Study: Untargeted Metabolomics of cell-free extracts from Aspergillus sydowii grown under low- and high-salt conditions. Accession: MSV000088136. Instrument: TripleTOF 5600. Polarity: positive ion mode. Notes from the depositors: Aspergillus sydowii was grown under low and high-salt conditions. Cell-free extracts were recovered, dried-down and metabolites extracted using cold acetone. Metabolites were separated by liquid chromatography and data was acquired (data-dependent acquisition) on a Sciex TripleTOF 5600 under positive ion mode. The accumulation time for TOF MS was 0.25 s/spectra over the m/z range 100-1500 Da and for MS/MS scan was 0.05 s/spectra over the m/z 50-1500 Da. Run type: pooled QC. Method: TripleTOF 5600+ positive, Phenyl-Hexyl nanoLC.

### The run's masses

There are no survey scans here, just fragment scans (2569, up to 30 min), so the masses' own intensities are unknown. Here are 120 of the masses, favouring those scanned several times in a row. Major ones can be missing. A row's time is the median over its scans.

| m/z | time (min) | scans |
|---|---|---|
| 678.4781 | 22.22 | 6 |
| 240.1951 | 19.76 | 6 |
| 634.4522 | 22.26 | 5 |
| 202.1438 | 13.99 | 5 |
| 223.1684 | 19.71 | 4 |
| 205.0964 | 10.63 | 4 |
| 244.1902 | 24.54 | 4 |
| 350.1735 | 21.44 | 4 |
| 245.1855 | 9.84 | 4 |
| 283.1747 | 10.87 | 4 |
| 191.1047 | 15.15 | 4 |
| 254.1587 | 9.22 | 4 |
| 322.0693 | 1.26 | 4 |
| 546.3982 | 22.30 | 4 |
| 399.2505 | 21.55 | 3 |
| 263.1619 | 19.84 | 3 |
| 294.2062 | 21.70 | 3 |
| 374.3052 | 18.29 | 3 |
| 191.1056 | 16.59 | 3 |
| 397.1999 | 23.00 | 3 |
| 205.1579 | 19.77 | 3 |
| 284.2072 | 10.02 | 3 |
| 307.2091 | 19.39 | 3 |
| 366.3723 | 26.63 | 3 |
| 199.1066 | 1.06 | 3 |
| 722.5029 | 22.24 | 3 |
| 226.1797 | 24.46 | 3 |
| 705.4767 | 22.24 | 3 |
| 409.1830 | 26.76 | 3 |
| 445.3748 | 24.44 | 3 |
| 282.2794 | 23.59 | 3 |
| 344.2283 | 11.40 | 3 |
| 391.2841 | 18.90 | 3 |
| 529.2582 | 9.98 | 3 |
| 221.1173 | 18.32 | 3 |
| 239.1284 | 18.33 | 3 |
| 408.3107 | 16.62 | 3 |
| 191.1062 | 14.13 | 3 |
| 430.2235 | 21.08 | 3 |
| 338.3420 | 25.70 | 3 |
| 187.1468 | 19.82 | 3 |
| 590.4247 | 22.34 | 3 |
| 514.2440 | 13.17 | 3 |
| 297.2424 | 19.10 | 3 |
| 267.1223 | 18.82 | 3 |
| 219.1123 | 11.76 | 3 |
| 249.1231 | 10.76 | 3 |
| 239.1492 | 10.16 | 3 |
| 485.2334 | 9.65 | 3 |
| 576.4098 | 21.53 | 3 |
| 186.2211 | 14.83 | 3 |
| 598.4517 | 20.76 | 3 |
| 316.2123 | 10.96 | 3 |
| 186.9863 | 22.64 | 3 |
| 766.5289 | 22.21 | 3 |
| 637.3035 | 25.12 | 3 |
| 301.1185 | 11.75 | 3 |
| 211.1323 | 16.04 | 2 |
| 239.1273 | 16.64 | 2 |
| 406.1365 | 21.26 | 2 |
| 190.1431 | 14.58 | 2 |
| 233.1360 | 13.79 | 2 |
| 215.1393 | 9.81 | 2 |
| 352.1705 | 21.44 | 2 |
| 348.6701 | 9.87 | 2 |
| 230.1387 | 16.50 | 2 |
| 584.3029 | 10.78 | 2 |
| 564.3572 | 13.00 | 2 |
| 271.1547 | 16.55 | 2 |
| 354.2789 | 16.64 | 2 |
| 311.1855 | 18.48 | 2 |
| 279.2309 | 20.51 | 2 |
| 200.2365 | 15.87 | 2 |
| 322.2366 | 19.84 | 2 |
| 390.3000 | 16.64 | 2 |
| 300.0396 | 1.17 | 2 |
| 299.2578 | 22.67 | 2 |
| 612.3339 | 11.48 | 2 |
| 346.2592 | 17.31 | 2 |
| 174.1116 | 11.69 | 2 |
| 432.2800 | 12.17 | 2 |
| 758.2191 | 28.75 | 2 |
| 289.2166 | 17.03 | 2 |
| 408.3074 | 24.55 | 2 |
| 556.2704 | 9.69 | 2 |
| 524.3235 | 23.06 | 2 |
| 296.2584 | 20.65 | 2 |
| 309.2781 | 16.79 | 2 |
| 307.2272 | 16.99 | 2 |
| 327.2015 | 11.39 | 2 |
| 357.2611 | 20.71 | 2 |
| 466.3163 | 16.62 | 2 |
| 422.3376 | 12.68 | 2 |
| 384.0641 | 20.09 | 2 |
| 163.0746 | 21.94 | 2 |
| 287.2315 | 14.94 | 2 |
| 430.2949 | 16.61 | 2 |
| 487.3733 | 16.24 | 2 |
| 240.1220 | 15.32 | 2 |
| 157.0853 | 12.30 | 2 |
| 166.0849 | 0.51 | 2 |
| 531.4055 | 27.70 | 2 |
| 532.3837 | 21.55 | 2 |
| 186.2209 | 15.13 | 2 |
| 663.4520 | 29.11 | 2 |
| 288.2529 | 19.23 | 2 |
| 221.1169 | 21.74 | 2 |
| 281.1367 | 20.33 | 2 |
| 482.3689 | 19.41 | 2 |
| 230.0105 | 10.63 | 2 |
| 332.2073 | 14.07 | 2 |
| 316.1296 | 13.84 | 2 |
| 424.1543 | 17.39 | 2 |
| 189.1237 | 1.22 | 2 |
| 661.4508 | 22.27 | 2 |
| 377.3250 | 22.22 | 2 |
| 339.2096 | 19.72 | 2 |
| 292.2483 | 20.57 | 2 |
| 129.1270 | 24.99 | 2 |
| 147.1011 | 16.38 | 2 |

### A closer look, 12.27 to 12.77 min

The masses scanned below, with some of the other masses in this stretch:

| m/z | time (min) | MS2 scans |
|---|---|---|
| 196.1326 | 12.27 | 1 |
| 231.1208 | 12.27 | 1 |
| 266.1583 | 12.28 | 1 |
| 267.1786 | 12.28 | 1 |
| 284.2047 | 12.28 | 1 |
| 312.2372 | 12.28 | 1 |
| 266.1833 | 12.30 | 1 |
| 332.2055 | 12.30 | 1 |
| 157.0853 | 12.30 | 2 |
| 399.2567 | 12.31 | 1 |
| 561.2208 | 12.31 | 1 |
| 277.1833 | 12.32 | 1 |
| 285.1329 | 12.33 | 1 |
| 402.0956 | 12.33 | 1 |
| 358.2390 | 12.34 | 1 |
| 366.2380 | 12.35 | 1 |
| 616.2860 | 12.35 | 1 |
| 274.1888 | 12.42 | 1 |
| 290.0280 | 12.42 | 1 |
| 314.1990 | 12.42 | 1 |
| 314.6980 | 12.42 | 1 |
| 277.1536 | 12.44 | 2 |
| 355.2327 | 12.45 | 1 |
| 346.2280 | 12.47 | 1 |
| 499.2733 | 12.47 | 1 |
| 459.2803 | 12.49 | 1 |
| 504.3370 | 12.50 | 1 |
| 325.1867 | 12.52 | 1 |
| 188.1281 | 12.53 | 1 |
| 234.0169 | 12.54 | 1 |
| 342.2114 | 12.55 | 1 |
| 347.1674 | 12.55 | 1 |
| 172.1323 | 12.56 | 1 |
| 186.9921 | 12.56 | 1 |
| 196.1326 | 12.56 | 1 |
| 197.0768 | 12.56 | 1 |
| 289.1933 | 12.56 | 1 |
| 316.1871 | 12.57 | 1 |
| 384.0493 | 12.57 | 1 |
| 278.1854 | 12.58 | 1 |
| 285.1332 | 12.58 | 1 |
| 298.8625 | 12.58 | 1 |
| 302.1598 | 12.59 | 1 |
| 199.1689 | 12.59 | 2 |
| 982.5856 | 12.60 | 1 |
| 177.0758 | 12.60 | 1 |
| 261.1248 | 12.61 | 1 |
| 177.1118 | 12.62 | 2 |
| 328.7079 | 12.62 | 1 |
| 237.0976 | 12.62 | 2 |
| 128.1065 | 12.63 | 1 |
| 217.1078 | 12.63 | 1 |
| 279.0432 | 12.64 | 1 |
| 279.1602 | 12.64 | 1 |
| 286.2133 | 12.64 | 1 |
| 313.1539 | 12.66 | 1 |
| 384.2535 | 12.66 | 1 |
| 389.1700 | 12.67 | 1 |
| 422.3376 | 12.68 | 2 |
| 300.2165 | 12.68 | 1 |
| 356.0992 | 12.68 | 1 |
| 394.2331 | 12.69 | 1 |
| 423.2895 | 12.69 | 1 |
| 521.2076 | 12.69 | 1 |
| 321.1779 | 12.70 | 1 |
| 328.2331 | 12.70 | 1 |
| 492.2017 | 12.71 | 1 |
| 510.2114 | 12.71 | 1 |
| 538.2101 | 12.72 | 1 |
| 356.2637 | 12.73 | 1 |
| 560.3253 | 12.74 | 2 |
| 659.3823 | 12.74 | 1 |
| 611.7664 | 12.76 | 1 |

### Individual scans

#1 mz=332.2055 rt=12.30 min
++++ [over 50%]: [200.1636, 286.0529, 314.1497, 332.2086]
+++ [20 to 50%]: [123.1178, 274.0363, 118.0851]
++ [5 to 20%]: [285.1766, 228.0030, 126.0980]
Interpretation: Precursor loses C5H8O4 to 200.1636. By mass alone: 123.1178 C9H15+, 118.0851 C5H12NO2+. No formula scored well. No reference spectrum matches.

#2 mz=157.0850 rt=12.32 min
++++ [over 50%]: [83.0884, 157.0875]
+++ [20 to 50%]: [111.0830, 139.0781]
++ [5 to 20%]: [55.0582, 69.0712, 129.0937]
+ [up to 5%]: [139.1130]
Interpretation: Best ion formula, uncertain: C8H13O3+. Another ion of the same compound would help confirm this.

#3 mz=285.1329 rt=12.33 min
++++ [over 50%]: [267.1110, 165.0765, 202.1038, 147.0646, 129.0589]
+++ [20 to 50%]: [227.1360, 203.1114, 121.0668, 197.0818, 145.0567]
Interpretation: The ion is C14H21O6+. A better scan would help confirm this.

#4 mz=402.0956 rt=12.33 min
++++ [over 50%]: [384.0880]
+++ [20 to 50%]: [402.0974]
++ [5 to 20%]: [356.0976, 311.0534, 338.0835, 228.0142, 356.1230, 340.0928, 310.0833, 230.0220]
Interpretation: Precursor loses H2O to 384.0880. Candidate ion formulas, none certain: C15H20N3O8S+ 0.32. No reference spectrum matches.

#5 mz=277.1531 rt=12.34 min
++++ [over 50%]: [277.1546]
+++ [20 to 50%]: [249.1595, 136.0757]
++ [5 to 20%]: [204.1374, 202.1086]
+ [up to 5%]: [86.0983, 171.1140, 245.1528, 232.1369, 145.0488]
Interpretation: [M+H]+ of C15H20N2O3; a weak lead is Cyclo(Tyr-Leu), CC(C)CC1NC(=O)C(Cc2ccc(O)cc2)NC1=O or something close to it. Class: Carboxylic acids and derivatives.
Structure candidates for C15H20N2O3 [M+H]+, most likely first:
  Cyclo(Tyr-Leu), CC(C)CC1NC(=O)C(Cc2ccc(O)cc2)NC1=O 19%
  CCC(C)C1NC(=O)C(Cc2ccc(O)cc2)NC1=O 14%
  other 67%
Assigned peaks:
  m/z 277.1546 C15H21N2O3+ precursor
  m/z 249.1595 C14H21N2O2+ (CO lost)
  m/z 204.1374 C13H18NO+ (C2H3NO2 lost)
  m/z 171.1140 C8H15N2O2+
  m/z 136.0757 C8H10NO+
  m/z 86.0983 C5H12N+

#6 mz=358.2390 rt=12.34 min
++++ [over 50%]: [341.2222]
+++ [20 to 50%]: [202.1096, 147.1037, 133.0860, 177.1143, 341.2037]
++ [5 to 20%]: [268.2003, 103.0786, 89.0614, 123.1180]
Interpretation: Best ion formula, uncertain: C15H36NO8+. A better scan would help confirm this.

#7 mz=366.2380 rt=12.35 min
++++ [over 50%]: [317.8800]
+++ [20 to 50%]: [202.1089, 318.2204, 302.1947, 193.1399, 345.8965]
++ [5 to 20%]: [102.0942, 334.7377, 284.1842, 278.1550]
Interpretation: Best ion formula, uncertain: C17H33N3NaO4+. Another ion of the same compound would help confirm this. Some main peaks are unassigned, so the spectrum may be mixed.

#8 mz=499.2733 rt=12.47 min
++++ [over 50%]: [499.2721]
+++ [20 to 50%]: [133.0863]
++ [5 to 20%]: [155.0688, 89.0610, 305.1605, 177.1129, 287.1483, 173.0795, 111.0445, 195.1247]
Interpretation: C22H43O12+; most likely C22H42O12 as [M+H]+. No structure assigned.
Structure candidates for C22H42O12 [M+H]+, most likely first:
  OCCOCCOCCOCCOC1COC2C(OCCOCCOCCOCCO)COC12 19%
  O=C(CCCCC(=O)OCCOCCOCCOCCO)OCCOCCOCCOCCO 17%
  other 64%
Assigned peaks:
  m/z 499.2721 C22H43O12+ precursor
  m/z 305.1605 C14H25O7+
  m/z 195.1247 C8H19O5+
  m/z 177.1129 C8H17O4+
  m/z 173.0795 C8H13O4+
  m/z 133.0863 C6H13O3+
  m/z 111.0445 C6H7O2+
  m/z 89.0610 C4H9O2+

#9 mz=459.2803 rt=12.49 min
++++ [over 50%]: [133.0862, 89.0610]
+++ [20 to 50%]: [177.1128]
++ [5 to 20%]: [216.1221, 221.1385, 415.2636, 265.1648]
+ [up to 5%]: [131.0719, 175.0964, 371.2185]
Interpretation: C20H42O11, [M+H]+: decaethylene glycol or an isomer (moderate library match). OCCOCCOCCOCCOCCOCCOCCOCCOCCOCCO.
Assigned peaks:
  m/z 265.1648 C12H25O6+
  m/z 221.1385 C10H21O5+
  m/z 177.1128 C8H17O4+
  m/z 175.0964 C8H15O4+
  m/z 133.0862 C6H13O3+
  m/z 131.0719 C6H11O3+
  m/z 89.0610 C4H9O2+

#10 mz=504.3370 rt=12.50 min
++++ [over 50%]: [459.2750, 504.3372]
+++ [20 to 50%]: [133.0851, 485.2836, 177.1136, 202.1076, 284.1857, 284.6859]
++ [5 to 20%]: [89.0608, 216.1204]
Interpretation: Best ion formula, uncertain: C22H50NO11+. The call may need more than this one scan.

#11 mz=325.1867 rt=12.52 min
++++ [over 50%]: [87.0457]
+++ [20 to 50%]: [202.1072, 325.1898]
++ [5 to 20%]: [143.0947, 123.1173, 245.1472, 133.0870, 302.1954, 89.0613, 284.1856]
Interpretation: By mass alone: 123.1173 C9H15+, 89.0613 C4H9O2+, 87.0457 C4H7O2+. Candidate ion formulas, none certain: C15H25N4O4+ 0.09. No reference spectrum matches.

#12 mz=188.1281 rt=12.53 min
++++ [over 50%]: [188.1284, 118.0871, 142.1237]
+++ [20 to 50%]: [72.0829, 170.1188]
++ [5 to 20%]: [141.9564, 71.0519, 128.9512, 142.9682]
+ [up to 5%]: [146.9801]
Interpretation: C9H18NO3+; most likely C9H17NO3 as [M+H]+. No structure assigned. A better scan would help confirm this.
Assigned peaks:
  m/z 188.1284 C9H18NO3+ precursor
  m/z 170.1188 C9H16NO2+ (H2O lost)
  m/z 142.1237 C8H16NO+ (CH2O2 lost)
  m/z 118.0871 C5H12NO2+ (C4H6O lost)

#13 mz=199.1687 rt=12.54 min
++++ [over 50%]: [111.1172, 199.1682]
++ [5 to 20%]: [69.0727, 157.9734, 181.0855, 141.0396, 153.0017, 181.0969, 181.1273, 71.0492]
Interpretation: The ion is C12H23O2+. A better scan would help confirm this.
Assigned peaks:
  m/z 199.1682 C12H23O2+ precursor
  m/z 111.1172 C8H15+ (C4H8O2 lost)
  m/z 71.0492 C4H7O+

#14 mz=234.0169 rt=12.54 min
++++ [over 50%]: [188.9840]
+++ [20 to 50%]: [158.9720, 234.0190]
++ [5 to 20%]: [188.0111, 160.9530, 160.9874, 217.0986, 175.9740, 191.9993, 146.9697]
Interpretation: Reads as inorganic or metal-containing ion.

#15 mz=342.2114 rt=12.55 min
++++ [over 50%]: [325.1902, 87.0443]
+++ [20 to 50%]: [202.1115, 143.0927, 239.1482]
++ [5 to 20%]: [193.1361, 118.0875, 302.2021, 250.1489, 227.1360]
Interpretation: By mass alone: 118.0875 C5H12NO2+, 87.0443 C4H7O2+. No formula scored well. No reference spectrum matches.

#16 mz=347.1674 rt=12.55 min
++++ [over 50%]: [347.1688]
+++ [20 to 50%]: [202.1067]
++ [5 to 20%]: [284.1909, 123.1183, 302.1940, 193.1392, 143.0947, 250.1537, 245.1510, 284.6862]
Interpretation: By mass alone: 123.1183 C9H15+. No formula scored well. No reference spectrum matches.

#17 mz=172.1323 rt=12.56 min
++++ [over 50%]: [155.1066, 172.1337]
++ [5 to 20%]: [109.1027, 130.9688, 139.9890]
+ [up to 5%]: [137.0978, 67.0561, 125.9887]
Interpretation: The ion is C9H18NO2+.
Assigned peaks:
  m/z 172.1337 C9H18NO2+ precursor
  m/z 155.1066 C9H15O2+ (NH3 lost)
  m/z 137.0978 C9H13O+ (H2O + NH3 lost)
  m/z 109.1027 C8H13+ (CH5NO2 lost)

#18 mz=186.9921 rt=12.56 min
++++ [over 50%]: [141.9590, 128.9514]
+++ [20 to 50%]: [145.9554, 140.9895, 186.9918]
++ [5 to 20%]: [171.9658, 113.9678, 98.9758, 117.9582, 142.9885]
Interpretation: Reads as inorganic or metal-containing ion.

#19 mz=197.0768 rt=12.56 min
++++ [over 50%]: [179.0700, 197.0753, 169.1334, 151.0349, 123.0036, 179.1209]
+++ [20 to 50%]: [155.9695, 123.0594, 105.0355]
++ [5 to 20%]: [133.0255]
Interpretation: Precursor loses C2H6O to 151.0349. No formula scored well. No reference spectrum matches.

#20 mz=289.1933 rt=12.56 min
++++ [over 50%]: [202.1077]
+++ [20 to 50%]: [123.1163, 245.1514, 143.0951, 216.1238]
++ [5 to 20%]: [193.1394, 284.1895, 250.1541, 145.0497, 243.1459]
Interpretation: No formula scored well. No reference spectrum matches.

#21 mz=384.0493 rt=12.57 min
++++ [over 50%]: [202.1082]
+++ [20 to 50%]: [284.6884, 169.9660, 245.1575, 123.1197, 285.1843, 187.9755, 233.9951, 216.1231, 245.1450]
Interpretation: No formula scored well. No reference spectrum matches.

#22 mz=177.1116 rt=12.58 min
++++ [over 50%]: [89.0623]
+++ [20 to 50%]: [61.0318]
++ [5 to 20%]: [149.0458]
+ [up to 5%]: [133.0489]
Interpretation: The ion is C8H17O4+. A better scan would help confirm this. Some main peaks are unassigned, so the spectrum may be mixed.

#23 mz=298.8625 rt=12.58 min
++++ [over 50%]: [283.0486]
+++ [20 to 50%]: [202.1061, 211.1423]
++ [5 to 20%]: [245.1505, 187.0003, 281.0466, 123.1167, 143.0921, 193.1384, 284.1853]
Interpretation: Best ion formula, uncertain: C9H3BrCl2NaO+. Some main peaks are unassigned, so the spectrum may be mixed.

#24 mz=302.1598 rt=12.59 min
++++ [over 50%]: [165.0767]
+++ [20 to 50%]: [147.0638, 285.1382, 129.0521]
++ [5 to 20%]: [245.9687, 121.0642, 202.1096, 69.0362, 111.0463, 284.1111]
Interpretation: Best ion formula, uncertain: C14H24NO6+. Another ion of the same compound would help confirm this.

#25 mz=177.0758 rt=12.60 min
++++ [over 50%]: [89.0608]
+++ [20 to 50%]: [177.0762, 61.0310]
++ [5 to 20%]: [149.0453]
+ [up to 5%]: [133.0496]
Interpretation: C7H13O5+; most likely C7H12O5 as [M+H]+. No structure assigned.
Assigned peaks:
  m/z 177.0762 C7H13O5+ precursor
  m/z 149.0453 C5H9O5+ (C2H4 lost)
  m/z 89.0608 C4H9O2+ (C3H4O3 lost)

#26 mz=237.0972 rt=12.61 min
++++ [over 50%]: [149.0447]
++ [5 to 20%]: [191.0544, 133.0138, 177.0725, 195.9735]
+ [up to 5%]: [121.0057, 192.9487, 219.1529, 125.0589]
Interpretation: Candidate ion formulas, none certain: C10H21O2S2+ 0.30; C10H13N4O3+ 0.12. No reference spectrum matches.

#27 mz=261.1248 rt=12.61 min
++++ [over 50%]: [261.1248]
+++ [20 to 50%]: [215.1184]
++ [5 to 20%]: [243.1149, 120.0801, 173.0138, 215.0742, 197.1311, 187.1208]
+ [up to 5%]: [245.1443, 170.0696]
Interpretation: C14H17N2O3+; most likely C14H16N2O3 as [M+H]+. No structure assigned.
Structure candidates for C14H16N2O3 [M+H]+, most likely first:
  O=C(NC(Cc1ccccc1)C(=O)O)C1=NCCC1 (in silico) 7%
  C#CCNCC(=O)NC(Cc1ccccc1)C(=O)O 7%
  other 86%
Assigned peaks:
  m/z 261.1248 C14H17N2O3+ precursor
  m/z 243.1149 C14H15N2O2+ (H2O lost)
  m/z 215.1184 C13H15N2O+ (CH2O2 lost)
  m/z 120.0801 C8H10N+

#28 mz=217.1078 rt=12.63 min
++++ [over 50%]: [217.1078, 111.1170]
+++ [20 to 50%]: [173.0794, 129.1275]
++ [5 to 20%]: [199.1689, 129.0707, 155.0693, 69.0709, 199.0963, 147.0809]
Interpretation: By mass alone: 111.1170 C8H15+, 69.0709 C5H9+. No formula scored well. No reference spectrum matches.

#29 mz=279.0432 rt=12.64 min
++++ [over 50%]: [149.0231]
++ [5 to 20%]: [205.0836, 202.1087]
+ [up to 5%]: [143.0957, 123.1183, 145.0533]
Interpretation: Candidate ion formulas, none certain: C12H11N2O4S+ 0.11. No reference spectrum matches.

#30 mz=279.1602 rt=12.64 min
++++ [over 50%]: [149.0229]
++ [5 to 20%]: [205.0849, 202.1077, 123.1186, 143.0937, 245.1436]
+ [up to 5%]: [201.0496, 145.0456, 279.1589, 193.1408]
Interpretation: [M+H]+ of C16H22O4; a weak lead is Dibutyl phthalate, CCCCOC(=O)c1ccccc1C(=O)OCCCC or something close to it. Class: Benzene and substituted derivatives.
Structure candidates for C16H22O4 [M+H]+, most likely first:
  Dibutyl phthalate, CCCCOC(=O)c1ccccc1C(=O)OCCCC 43%
  Butyl isobutyl phthalate, CCCCOC(=O)c1ccccc1C(=O)OCC(C)C 20%
  Octyl hydrogen phthalate, CCCCCCCCOC(=O)c1ccccc1C(=O)O 4%
  Diisobutyl phthalate, CC(C)COC(=O)c1ccccc1C(=O)OCC(C)C 4%
  other 29%
Assigned peaks:
  m/z 279.1589 C16H23O4+ precursor
  m/z 205.0849 C12H13O3+ (C4H10O lost)
  m/z 149.0229 C8H5O3+
  m/z 123.1186 C9H15+

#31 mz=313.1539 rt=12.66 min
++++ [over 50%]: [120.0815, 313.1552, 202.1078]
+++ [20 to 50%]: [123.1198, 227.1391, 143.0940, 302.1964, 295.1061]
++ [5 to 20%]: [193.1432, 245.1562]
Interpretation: Likely Phe-Phe, NC(Cc1ccccc1)C(=O)NC(Cc1ccccc1)C(=O)O or a close isomer (C18H20N2O3, [M+H]+).

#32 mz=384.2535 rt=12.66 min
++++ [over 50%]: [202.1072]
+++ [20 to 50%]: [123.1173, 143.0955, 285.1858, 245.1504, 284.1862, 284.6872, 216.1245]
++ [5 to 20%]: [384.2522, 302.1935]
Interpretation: By mass alone: 123.1173 C9H15+. No formula scored well. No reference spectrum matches.

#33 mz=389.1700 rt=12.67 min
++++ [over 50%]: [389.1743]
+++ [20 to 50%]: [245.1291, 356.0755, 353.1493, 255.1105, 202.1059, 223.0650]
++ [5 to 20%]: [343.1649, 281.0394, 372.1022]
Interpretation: Precursor loses 2 H2O to 353.1493, CH2O2 to 343.1649. No formula scored well. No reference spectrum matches.

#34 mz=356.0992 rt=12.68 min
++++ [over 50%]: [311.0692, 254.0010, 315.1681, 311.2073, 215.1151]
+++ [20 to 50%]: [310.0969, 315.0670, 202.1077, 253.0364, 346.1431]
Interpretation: Precursor loses CH2O2 to 310.0969. No formula scored well. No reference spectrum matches.

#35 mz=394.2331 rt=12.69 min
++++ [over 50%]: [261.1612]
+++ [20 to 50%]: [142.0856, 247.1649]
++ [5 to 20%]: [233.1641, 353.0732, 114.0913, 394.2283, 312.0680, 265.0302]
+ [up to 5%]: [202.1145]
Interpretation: C20H32N3O5+; most likely C20H31N3O5 as [M+H]+. No structure assigned.
Assigned peaks:
  m/z 261.1612 C15H21N2O2+
  m/z 247.1649 C11H23N2O4+
  m/z 233.1641 C14H21N2O+
  m/z 142.0856 C7H12NO2+
  m/z 114.0913 C6H12NO+

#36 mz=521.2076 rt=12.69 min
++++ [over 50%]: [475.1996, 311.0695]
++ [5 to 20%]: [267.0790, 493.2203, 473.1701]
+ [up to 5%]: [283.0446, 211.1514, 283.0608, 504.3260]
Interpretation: Candidate ion formulas, none certain: C29H33N2O5S+ 0.10. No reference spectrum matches.

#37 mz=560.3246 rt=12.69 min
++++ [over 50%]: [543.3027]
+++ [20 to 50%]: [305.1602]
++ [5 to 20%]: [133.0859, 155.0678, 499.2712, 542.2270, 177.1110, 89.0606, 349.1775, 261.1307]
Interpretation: Best ion formula, uncertain: C24H50NO13+.
Assigned peaks:
  m/z 543.3027 C24H47O13+ (NH3 lost)
  m/z 499.2712 C22H43O12+ (C2H7NO lost)
  m/z 305.1602 C14H25O7+
  m/z 261.1307 C19H17O+
  m/z 177.1110 C8H17O4+
  m/z 133.0859 C6H13O3+
  m/z 89.0606 C4H9O2+

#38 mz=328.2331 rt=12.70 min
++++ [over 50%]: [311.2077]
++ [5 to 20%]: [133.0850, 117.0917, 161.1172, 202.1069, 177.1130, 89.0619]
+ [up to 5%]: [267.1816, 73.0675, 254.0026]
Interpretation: Tentatively CCOCCOCCOCCOCCOCCOCCO (C14H30O7, [M+NH4]+). A better scan would help confirm this.
Structure candidates for C14H30O7 [M+NH4]+, most likely first:
  CCOCCOCCOCCOCCOCCOCCO 62%
  other 38%
Assigned peaks:
  m/z 311.2077 C14H31O7+ (NH3 lost)
  m/z 267.1816 C12H27O6+ (C2H7NO lost)
  m/z 177.1130 C8H17O4+
  m/z 161.1172 C8H17O3+
  m/z 133.0850 C6H13O3+
  m/z 117.0917 C6H13O2+

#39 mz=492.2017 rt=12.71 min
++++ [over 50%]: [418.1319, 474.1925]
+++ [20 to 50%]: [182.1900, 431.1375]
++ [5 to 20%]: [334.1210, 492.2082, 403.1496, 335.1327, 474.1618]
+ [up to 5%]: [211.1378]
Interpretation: Precursor loses H2O to 474.1925. Candidate ion formulas, none certain: C25H34NO7S+ 0.15. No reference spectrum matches.

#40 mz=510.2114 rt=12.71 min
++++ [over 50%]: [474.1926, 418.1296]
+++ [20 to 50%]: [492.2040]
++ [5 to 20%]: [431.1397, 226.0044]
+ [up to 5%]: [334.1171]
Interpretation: Best ion formula, uncertain: C28H32NO8+.
Assigned peaks:
  m/z 492.2040 C28H30NO7+ (H2O lost)
  m/z 474.1926 C28H28NO6+ (2 H2O lost)

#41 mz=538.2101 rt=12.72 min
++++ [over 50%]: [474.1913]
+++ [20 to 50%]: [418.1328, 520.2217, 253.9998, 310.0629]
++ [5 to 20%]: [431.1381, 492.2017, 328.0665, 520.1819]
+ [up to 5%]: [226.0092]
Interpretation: Candidate ion formulas, none certain: C26H36NO9S+ 0.22. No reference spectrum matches.

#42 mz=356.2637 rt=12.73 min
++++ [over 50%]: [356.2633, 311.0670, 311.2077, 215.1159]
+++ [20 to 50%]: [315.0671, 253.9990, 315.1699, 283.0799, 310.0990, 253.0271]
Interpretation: Precursor loses C2H7N to 311.2077. No formula scored well. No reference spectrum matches.

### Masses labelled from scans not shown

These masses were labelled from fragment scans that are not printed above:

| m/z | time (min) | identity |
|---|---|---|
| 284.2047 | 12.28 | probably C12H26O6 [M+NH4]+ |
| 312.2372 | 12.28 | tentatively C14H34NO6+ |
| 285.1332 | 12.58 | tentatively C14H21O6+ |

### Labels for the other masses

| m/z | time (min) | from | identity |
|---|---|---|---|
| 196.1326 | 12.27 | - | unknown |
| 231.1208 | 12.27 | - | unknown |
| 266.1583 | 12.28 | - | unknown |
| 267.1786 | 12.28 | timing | probably [M+H]+ of the molecule that gives 284.2047 (C12H26O6) |
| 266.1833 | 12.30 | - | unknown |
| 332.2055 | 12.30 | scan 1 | unknown |
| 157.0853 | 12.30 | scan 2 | tentatively C8H13O3+ |
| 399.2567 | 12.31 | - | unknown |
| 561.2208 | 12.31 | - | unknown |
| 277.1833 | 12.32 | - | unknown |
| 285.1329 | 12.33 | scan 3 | probably C14H21O6+ |
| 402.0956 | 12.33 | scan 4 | unknown |
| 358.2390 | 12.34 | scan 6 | tentatively C15H36NO8+ |
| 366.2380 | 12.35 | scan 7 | tentatively C17H33N3NaO4+ (the spectrum may be mixed) |
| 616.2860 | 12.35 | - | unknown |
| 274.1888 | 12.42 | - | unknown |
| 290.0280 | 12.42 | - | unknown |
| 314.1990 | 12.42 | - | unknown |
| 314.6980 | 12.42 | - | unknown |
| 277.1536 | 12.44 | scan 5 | tentatively Cyclo(Tyr-Leu) or an isomer, C15H20N2O3 [M+H]+ |
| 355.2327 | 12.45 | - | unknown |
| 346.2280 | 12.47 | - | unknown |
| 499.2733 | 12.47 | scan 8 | probably C22H42O12 [M+H]+ |
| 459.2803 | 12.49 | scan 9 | tentatively decaethylene glycol or an isomer, C20H42O11 [M+H]+, usually a lab contaminant |
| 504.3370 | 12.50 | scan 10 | tentatively C22H50NO11+ |
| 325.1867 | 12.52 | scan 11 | unknown |
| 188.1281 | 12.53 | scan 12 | probably C9H17NO3 [M+H]+ |
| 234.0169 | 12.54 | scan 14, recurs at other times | probably an inorganic or metal-containing ion (perhaps background, or a peak's tail) |
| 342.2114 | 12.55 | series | likely a PEG-type polymer or detergent, in a series 44.026 Da apart in neutral mass |
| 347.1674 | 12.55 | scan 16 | unknown |
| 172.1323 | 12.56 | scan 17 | C9H18NO2+ |
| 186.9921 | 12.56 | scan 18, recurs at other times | probably an inorganic or metal-containing ion (perhaps background, or a peak's tail) |
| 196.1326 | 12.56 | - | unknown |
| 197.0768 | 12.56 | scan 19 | unknown |
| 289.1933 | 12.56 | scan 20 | unknown |
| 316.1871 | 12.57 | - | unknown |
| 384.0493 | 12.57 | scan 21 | unknown |
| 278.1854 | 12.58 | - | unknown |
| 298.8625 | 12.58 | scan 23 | tentatively C9H3BrCl2NaO+ (the spectrum may be mixed) |
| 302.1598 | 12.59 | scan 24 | tentatively C14H24NO6+ |
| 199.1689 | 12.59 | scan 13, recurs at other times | probably C12H23O2+ (perhaps background, or a peak's tail) |
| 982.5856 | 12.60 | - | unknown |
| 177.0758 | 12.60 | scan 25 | probably C7H12O5 [M+H]+ |
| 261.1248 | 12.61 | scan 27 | probably C14H16N2O3 [M+H]+ |
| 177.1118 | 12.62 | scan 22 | probably C8H17O4+ (the spectrum may be mixed) |
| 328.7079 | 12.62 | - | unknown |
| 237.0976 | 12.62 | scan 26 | unknown |
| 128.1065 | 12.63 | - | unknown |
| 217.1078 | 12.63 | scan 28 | unknown |
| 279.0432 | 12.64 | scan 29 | unknown |
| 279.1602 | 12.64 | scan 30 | tentatively Dibutyl phthalate or an isomer, C16H22O4 [M+H]+, usually a lab contaminant |
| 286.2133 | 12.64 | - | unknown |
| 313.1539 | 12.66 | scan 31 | likely Phe-Phe or an isomer, C18H20N2O3 [M+H]+ |
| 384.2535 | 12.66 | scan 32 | unknown |
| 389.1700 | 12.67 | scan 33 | unknown |
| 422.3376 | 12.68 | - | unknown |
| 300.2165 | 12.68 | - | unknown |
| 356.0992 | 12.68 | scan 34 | unknown |
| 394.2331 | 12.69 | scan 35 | probably C20H31N3O5 [M+H]+ |
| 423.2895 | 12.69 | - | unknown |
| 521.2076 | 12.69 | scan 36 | unknown |
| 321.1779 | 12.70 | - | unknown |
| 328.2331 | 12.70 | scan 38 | tentatively CCOCCOCCOCCOCCOCCOCCO, C14H30O7 [M+NH4]+, usually a lab contaminant |
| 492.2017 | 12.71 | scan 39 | unknown |
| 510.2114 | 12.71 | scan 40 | tentatively C28H32NO8+ |
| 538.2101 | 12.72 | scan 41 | unknown |
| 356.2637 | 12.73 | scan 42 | unknown |
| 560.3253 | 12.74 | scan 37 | tentatively C24H50NO13+ |
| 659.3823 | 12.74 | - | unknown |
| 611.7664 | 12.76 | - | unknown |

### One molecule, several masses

- At 12.28 min, 2 masses probably come from one molecule, C12H26O6: 284.2047 [M+NH4]+ and 267.1786 [M+H]+.